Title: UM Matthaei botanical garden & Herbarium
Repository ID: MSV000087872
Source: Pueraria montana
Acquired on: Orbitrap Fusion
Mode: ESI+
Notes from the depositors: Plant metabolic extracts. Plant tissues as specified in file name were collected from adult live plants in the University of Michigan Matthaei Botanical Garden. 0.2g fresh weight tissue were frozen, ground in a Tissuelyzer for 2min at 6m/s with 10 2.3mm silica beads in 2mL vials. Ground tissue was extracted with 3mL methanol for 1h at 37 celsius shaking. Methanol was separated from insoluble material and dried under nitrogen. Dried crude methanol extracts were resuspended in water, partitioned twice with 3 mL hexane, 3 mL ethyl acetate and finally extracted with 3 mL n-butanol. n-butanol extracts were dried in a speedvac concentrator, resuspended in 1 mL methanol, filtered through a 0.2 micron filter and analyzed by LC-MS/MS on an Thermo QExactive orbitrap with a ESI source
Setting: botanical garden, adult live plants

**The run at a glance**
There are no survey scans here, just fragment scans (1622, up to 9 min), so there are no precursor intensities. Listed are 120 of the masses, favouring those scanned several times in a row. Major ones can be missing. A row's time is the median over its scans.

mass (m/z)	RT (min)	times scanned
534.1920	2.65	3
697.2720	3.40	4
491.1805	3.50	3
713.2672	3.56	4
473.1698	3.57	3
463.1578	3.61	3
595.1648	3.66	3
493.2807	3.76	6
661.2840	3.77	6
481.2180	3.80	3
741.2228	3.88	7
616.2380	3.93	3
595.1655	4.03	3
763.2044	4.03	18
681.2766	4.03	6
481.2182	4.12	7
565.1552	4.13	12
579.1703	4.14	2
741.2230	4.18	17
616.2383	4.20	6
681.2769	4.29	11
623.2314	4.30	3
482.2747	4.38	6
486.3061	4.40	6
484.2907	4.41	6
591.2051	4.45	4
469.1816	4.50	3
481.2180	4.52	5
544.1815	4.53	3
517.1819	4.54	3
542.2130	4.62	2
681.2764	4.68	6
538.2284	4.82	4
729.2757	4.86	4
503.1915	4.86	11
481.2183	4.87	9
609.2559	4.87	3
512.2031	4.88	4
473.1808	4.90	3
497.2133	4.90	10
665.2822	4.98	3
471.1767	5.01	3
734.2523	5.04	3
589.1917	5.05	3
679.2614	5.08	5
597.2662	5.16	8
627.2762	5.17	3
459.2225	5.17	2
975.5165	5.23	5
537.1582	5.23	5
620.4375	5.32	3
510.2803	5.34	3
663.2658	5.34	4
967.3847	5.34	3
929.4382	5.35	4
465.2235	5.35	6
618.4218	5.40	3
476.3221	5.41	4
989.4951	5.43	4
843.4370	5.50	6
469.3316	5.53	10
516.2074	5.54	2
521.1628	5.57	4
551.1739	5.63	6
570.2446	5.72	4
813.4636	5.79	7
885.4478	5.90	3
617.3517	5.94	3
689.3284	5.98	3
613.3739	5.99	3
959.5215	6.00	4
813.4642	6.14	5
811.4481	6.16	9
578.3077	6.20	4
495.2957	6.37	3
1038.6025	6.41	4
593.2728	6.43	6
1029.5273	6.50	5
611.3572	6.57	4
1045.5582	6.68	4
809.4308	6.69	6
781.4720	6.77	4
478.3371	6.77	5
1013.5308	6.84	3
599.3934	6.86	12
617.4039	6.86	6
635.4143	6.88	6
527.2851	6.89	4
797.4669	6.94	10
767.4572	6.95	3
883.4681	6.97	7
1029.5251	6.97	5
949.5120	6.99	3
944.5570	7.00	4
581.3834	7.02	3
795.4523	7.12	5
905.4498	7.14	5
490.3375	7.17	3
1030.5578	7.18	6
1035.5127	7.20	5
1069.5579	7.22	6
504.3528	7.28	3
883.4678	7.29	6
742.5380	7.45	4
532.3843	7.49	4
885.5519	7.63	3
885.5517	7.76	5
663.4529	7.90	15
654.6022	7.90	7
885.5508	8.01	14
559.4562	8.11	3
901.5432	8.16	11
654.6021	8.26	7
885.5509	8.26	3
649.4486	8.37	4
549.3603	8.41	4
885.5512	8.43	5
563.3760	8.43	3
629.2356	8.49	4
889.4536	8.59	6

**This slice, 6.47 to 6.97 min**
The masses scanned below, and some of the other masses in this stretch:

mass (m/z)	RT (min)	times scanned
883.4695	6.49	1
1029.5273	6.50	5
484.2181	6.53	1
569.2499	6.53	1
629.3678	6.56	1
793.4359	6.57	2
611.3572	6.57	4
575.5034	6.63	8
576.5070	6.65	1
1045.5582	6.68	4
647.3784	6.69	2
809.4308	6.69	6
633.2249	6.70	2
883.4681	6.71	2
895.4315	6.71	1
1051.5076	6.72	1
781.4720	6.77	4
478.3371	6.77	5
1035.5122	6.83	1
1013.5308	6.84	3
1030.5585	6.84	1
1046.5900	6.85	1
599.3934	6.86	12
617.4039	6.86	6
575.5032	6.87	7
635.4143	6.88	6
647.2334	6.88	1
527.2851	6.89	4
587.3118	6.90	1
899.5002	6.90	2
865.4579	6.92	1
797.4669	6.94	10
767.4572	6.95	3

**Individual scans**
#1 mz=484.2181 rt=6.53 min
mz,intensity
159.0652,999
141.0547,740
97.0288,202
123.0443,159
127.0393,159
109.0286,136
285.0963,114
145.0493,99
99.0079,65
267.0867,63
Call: Assigned ions: 159.0652 C7H11O4+, 141.0547 C7H9O3+, 123.0443 C7H7O2+, 97.0288 C5H5O2+. Best ion formula, uncertain: C23H34NO10+. (p = 0.69)

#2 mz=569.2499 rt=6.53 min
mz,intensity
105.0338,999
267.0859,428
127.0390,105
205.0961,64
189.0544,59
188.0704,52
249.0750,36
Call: By mass alone: 127.0390 C6H7O3+. Ranked ion formulas (unconfirmed): C30H37N2O9+ 0.10. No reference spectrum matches.

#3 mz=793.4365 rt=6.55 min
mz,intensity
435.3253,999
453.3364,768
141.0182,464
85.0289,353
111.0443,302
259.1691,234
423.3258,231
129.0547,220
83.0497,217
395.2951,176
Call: Fragments: 453.3364 C30H45O3+, 435.3253 C30H43O2+. Ion formula C42H65O14+; adduct and structure open. (p = 0.97)

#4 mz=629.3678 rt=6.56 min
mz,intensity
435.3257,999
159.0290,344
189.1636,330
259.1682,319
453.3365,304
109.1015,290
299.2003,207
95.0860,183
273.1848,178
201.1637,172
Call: Precursor loses C6H8O6 to 453.3365. Best ion formula, uncertain: C36H53O9+. (p = 0.63)

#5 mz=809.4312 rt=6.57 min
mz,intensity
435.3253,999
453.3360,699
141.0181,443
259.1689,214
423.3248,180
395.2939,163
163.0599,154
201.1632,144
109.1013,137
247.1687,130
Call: Likely formula C42H64O15 ([M+H]+, ion C42H65O15+). (p = 0.81).
Possible structures for C42H64O15 [M+H]+ (probability):
  0.23 CC12CC(OC1=O)C1(C)CCC3(C)C(=CCC4C5(C)CCC(OC6OC(C(=O)O)C(O)C(O)C6OC6OC(CO)C(O)C(O)C6O)C(C)(CO)C5CCC43C)C1C2
  0.77 something else

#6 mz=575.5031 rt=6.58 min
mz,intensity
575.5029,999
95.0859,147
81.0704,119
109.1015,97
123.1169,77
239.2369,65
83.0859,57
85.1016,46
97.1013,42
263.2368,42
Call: Best ion formula, uncertain: C37H67O4+. A better scan would help confirm this. (p = 0.80)

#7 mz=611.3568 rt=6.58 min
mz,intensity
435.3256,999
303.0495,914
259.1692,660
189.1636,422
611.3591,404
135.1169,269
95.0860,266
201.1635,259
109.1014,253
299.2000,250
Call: Fragment formulas: 435.3256 C30H43O2+, 303.0495 C15H11O7+, 259.1692 C17H23O2+, 189.1636 C14H21+, 135.1169 C10H15+, 95.0860 C7H11+. Ion formula C36H51O8+; adduct and structure open. (p = 0.93)

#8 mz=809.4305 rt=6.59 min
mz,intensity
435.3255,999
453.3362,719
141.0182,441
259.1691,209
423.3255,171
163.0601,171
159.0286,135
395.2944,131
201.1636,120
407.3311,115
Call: Peaks explained: 453.3362 C30H45O3+, 435.3255 C30H43O2+, 141.0182 C6H5O4+. Likely formula C42H64O15 ([M+H]+, ion C42H65O15+). (p = 0.81).
Possible structures for C42H64O15 [M+H]+ (probability):
  0.23 CC12CC(OC1=O)C1(C)CCC3(C)C(=CCC4C5(C)CCC(OC6OC(C(=O)O)C(O)C(O)C6OC6OC(CO)C(O)C(O)C6O)C(C)(CO)C5CCC43C)C1C2
  0.77 something else

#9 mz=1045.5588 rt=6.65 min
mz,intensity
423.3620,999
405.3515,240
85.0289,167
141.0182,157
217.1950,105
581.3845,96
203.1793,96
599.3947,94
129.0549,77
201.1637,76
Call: Likely formula C52H84O21 ([M+H]+, ion C52H85O21+). (p = 0.90)

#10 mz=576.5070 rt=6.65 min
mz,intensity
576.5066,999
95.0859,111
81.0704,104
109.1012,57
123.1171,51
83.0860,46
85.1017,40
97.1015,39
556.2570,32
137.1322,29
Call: By mass alone: 123.1171 C9H15+, 109.1012 C8H13+, 95.0859 C7H11+, 83.0860 C6H11+, 81.0704 C6H9+. No formula scored well. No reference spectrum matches.

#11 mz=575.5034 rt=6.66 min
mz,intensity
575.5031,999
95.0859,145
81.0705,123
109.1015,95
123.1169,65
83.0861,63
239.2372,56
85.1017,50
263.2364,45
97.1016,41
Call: Best ion formula, uncertain: C37H67O4+. A better scan would help confirm this. (p = 0.77)

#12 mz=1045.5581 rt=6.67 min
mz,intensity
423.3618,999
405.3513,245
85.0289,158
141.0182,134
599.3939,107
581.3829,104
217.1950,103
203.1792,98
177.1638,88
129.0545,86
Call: Likely formula C52H84O21 ([M+H]+, ion C52H85O21+). (p = 0.90)

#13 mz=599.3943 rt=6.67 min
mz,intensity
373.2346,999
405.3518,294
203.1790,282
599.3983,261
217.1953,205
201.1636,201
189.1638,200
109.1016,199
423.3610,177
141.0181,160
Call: Precursor loses C6H8O6 to 423.3610. Ion formula C36H55O7+; adduct and structure open. (p = 0.95)

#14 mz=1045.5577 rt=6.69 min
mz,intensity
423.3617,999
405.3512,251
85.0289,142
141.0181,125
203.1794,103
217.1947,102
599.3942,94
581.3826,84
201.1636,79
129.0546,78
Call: Likely formula C52H84O21 ([M+H]+, ion C52H85O21+). (p = 0.90)

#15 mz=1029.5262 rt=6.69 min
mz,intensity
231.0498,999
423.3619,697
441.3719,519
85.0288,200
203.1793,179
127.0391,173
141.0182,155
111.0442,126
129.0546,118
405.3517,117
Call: Likely 3-(4'O-Malonyl)Rha(1-2)Gal(1-2)GluA-Soyasaponenol B( NMR), CC1OC(OC2C(OC3C(OC4CCC5(C)C(CCC6(C)C5CC=C5C7CC(C)(C)CC(O)C7(C)CCC56C)C4(C)CO)OC(C(=O)O)C(O)C3O)OC(CO)C(O)C2O)C(O)C(O)C1OC(=O)CC(=O)O or a close isomer (C51H80O21, [M+H]+). (p = 0.71)

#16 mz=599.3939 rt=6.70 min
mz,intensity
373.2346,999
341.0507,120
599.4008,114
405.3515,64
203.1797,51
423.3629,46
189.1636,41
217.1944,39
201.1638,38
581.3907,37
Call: Ion formula C36H55O7+; adduct and structure open.

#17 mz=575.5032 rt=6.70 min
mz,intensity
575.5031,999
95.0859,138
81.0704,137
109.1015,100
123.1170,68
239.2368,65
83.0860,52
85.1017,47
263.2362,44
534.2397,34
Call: Best ion formula, uncertain: C37H67O4+.

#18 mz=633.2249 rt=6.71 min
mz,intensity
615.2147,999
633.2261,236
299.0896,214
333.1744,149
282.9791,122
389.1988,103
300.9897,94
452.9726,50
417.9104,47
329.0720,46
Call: Precursor loses H2O to 615.2147. Ranked ion formulas (unconfirmed): C34H37N2O8S+ 0.11. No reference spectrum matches.

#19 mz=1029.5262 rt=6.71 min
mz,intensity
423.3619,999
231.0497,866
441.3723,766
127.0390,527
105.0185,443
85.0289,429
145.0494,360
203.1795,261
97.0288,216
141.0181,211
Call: Likely 3-(4'O-Malonyl)Rha(1-2)Gal(1-2)GluA-Soyasaponenol B( NMR), CC1OC(OC2C(OC3C(OC4CCC5(C)C(CCC6(C)C5CC=C5C7CC(C)(C)CC(O)C7(C)CCC56C)C4(C)CO)OC(C(=O)O)C(O)C3O)OC(CO)C(O)C2O)C(O)C(O)C1OC(=O)CC(=O)O or a close isomer (C51H80O21, [M+H]+). (p = 0.71)

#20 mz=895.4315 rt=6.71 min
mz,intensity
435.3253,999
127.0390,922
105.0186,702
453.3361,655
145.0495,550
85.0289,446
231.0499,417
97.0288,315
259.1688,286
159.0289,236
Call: Ion formula C45H67O18+; adduct and structure open. (p = 0.95)

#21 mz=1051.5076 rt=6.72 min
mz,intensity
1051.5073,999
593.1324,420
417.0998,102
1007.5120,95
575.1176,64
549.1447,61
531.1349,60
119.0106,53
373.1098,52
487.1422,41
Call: Likely formula C51H80O21 ([M+Na]+, ion C51H80NaO21+). (p = 0.72). Likely class: Prenol lipids.
Possible structures for C51H80O21 [M+Na]+ (probability):
  0.06 COC1C(O)C(OC2C(OC3C(OC4CCC5(C)C(CCC6(C)C5CC=C5C7CC(C)(C)CC(O)C7(C)CCC56C)C4(C)CO)OC(C(=O)O)C(O)C3O)OC(C(=O)O)C(O)C2O)OC(CO)C1OC(C)=O
  0.05 3-(4'O-Malonyl)Rha(1-2)Gal(1-2)GluA-Soyasaponenol B( NMR), CC1OC(OC2C(OC3C(OC4CCC5(C)C(CCC6(C)C5CC=C5C7CC(C)(C)CC(O)C7(C)CCC56C)C4(C)CO)OC(C(=O)O)C(O)C3O)OC(CO)C(O)C2O)C(O)C(O)C1OC(=O)CC(=O)O
  0.89 something else

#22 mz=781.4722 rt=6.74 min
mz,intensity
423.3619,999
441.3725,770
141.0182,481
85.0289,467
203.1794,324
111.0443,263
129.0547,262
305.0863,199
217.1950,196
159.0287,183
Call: Fragment formulas: 441.3725 C30H49O2+, 423.3619 C30H47O+, 141.0182 C6H5O4+, 85.0289 C4H5O2+. Likely formula C42H68O13 ([M+H]+, ion C42H69O13+). (p = 0.89)

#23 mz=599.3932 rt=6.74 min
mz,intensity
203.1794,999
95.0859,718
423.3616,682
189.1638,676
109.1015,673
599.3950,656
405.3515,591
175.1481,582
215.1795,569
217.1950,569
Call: Ion formula C36H55O7+; adduct and structure open. (p = 1.00)

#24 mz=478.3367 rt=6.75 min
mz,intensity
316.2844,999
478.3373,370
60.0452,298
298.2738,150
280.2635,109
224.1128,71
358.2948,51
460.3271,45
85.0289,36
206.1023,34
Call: Ion formula C24H48NO8+; adduct and structure open. (p = 0.96) Likely class: Sphingolipids.

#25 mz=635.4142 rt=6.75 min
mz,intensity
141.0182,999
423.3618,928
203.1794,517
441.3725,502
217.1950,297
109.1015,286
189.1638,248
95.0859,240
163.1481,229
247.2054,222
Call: Likely formula C36H58O9 ([M+H]+, ion C36H59O9+). (p = 0.88).
Possible structures for C36H58O9 [M+H]+ (probability):
  0.17 soyasapogenol B 3-O-beta-glucuronide, CC1(C)CC(O)C2(C)CCC3(C)C(=CCC4C5(C)CCC(OC6OC(C(=O)O)C(O)C(O)C6O)C(C)(CO)C5CCC43C)C2C1
  0.83 something else

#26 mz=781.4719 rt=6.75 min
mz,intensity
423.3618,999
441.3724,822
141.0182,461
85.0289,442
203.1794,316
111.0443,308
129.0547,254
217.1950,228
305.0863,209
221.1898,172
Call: Likely formula C42H68O13 ([M+H]+, ion C42H69O13+). (p = 0.89)

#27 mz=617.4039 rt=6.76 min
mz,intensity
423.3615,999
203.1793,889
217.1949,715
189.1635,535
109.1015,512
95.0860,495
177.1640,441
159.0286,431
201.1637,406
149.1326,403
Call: Comes out with scan 25, and together they fit one molecule, C36H58O9, as [M+H]+ there and [M+H-H2O]+ here. The ion is then C36H57O8+.

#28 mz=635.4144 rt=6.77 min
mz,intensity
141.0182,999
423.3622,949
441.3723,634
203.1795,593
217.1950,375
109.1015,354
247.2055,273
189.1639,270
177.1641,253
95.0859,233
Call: Likely formula C36H58O9 ([M+H]+, ion C36H59O9+). (p = 0.88).
Possible structures for C36H58O9 [M+H]+ (probability):
  0.17 soyasapogenol B 3-O-beta-glucuronide, CC1(C)CC(O)C2(C)CCC3(C)C(=CCC4C5(C)CCC(OC6OC(C(=O)O)C(O)C(O)C6O)C(C)(CO)C5CCC43C)C2C1
  0.83 something else

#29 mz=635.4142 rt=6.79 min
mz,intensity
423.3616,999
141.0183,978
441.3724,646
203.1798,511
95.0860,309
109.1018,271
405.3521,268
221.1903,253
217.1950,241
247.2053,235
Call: Likely formula C36H58O9 ([M+H]+, ion C36H59O9+). (p = 0.88).
Possible structures for C36H58O9 [M+H]+ (probability):
  0.17 soyasapogenol B 3-O-beta-glucuronide, CC1(C)CC(O)C2(C)CCC3(C)C(=CCC4C5(C)CCC(OC6OC(C(=O)O)C(O)C(O)C6O)C(C)(CO)C5CCC43C)C2C1
  0.83 something else

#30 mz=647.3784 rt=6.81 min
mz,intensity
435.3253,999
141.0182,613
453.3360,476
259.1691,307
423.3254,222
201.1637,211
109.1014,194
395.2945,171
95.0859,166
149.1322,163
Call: Fragments: 435.3253 C30H43O2+, 141.0182 C6H5O4+. Ion formula C36H55O10+; adduct and structure open. (p = 0.99)

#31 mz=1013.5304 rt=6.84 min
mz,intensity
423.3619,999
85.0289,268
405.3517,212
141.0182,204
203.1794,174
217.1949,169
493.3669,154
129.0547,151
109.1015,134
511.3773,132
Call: Fragments: 423.3619 C30H47O+, 405.3517 C30H45+, 85.0289 C4H5O2+. Ion formula C51H81O20+; adduct and structure open. (p = 0.93).
Possible structures for C51H80O20 [M+H]+ (probability):
  0.20 CC1OC(OC2C(OC3C(OC4CCC5(C)C(CCC6(C)C5CC=C5C7CC(C)(C)CC(OC=CC(=O)O)C7(C)CCC56C)C4(C)CO)OC(C(=O)O)C(O)C3O)OC(CO)C(O)C2O)C(O)C(O)C1O
  0.80 something else

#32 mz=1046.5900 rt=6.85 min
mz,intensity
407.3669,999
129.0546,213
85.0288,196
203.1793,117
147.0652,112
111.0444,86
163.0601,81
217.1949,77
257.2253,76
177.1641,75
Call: Assigned product ions: 407.3669 C30H47+, 129.0546 C6H9O3+, 85.0288 C4H5O2+. Likely formula C52H84O20 ([M+NH4]+, ion C52H88NO20+). (p = 0.92)

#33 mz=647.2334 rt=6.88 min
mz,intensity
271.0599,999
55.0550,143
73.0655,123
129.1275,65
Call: Best ion formula, uncertain: C32H39O14+. (p = 0.85) Likely class: Isoflavonoids.

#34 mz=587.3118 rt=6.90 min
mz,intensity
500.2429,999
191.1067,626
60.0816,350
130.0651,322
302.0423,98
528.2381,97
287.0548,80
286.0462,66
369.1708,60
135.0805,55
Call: Best ion formula, uncertain: C35H43N2O6+. (p = 0.54)

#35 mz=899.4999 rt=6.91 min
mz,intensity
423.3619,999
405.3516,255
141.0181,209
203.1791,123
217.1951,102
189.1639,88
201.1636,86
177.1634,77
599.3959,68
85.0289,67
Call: Fragments: 423.3619 C30H47O+, 405.3516 C30H45+. Likely formula C46H74O17 ([M+H]+, ion C46H75O17+). (p = 0.85)

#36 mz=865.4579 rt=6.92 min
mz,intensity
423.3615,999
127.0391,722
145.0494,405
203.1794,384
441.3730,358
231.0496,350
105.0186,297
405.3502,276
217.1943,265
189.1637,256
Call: Assigned product ions: 423.3615 C30H47O+, 145.0494 C6H9O4+, 127.0391 C6H7O3+. Best ion formula, uncertain: C45H69O16+. (p = 0.77)

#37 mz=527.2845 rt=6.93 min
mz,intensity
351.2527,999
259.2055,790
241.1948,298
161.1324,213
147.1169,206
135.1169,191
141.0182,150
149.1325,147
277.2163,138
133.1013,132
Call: Fragment formulas: 351.2527 C21H35O4+, 259.2055 C18H27O+, 241.1948 C18H25+. Ion formula C27H43O10+; adduct and structure open. (p = 0.93)

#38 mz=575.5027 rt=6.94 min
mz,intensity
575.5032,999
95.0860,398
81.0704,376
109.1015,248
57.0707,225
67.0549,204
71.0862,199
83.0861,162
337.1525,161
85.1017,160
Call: Ion formula C37H67O4+; adduct and structure open. (p = 1.00) Likely class: Glycerolipids.

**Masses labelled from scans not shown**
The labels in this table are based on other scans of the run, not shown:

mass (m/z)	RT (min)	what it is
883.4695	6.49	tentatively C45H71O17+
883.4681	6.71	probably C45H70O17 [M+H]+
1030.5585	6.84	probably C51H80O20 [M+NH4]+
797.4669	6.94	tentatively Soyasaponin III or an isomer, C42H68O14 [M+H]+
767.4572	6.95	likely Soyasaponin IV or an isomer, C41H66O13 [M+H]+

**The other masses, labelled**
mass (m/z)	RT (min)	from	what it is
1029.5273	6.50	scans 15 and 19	likely 3-(4'O-Malonyl)Rha(1-2)Gal(1-2)GluA-Soyasaponenol B( NMR) or an isomer, C51H80O21 [M+H]+
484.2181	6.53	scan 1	tentatively C23H34NO10+
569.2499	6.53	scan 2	unknown
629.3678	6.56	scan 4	tentatively C36H53O9+
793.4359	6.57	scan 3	C42H65O14+
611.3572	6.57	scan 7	C36H51O8+
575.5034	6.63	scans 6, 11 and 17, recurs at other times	tentatively C37H67O4+ (perhaps background, or a peak's tail)
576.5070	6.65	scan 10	unknown
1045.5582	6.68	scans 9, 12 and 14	probably C52H84O21 [M+H]+
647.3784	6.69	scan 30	C36H55O10+
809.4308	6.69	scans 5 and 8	probably C42H64O15 [M+H]+
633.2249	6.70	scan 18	unknown
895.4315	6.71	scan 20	C45H67O18+
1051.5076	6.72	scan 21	probably C51H80O21 [M+Na]+
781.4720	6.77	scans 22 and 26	probably C42H68O13 [M+H]+
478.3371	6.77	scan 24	C24H48NO8+
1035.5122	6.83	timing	probably [M+Na]+ of the molecule that gives 1030.5585 (C51H80O20)
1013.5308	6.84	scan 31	C51H81O20+
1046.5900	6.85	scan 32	probably C52H84O20 [M+NH4]+
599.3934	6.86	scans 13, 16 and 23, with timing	probably [M+H-2H2O]+ of the molecule that gives 635.4143 (C36H58O9)
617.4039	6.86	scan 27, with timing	probably [M+H-H2O]+ of the molecule that gives 635.4143 (C36H58O9)
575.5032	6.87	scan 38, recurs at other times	C37H67O4+ (perhaps background, or a peak's tail)
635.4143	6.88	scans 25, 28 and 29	probably C36H58O9 [M+H]+
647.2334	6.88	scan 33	tentatively C32H39O14+
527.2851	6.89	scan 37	C27H43O10+
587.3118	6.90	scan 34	tentatively C35H43N2O6+
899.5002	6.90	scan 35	probably C46H74O17 [M+H]+
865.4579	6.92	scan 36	tentatively C45H69O16+

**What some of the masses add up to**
- At 6.84 min, 2 masses probably come from one molecule, C51H80O20: 1030.5585 [M+NH4]+ and 1035.5122 [M+Na]+.
- At 6.88 min, 3 masses probably come from one molecule, C36H58O9: 635.4143 [M+H]+, 617.4039 [M+H-H2O]+ and 599.3934 [M+H-2H2O]+.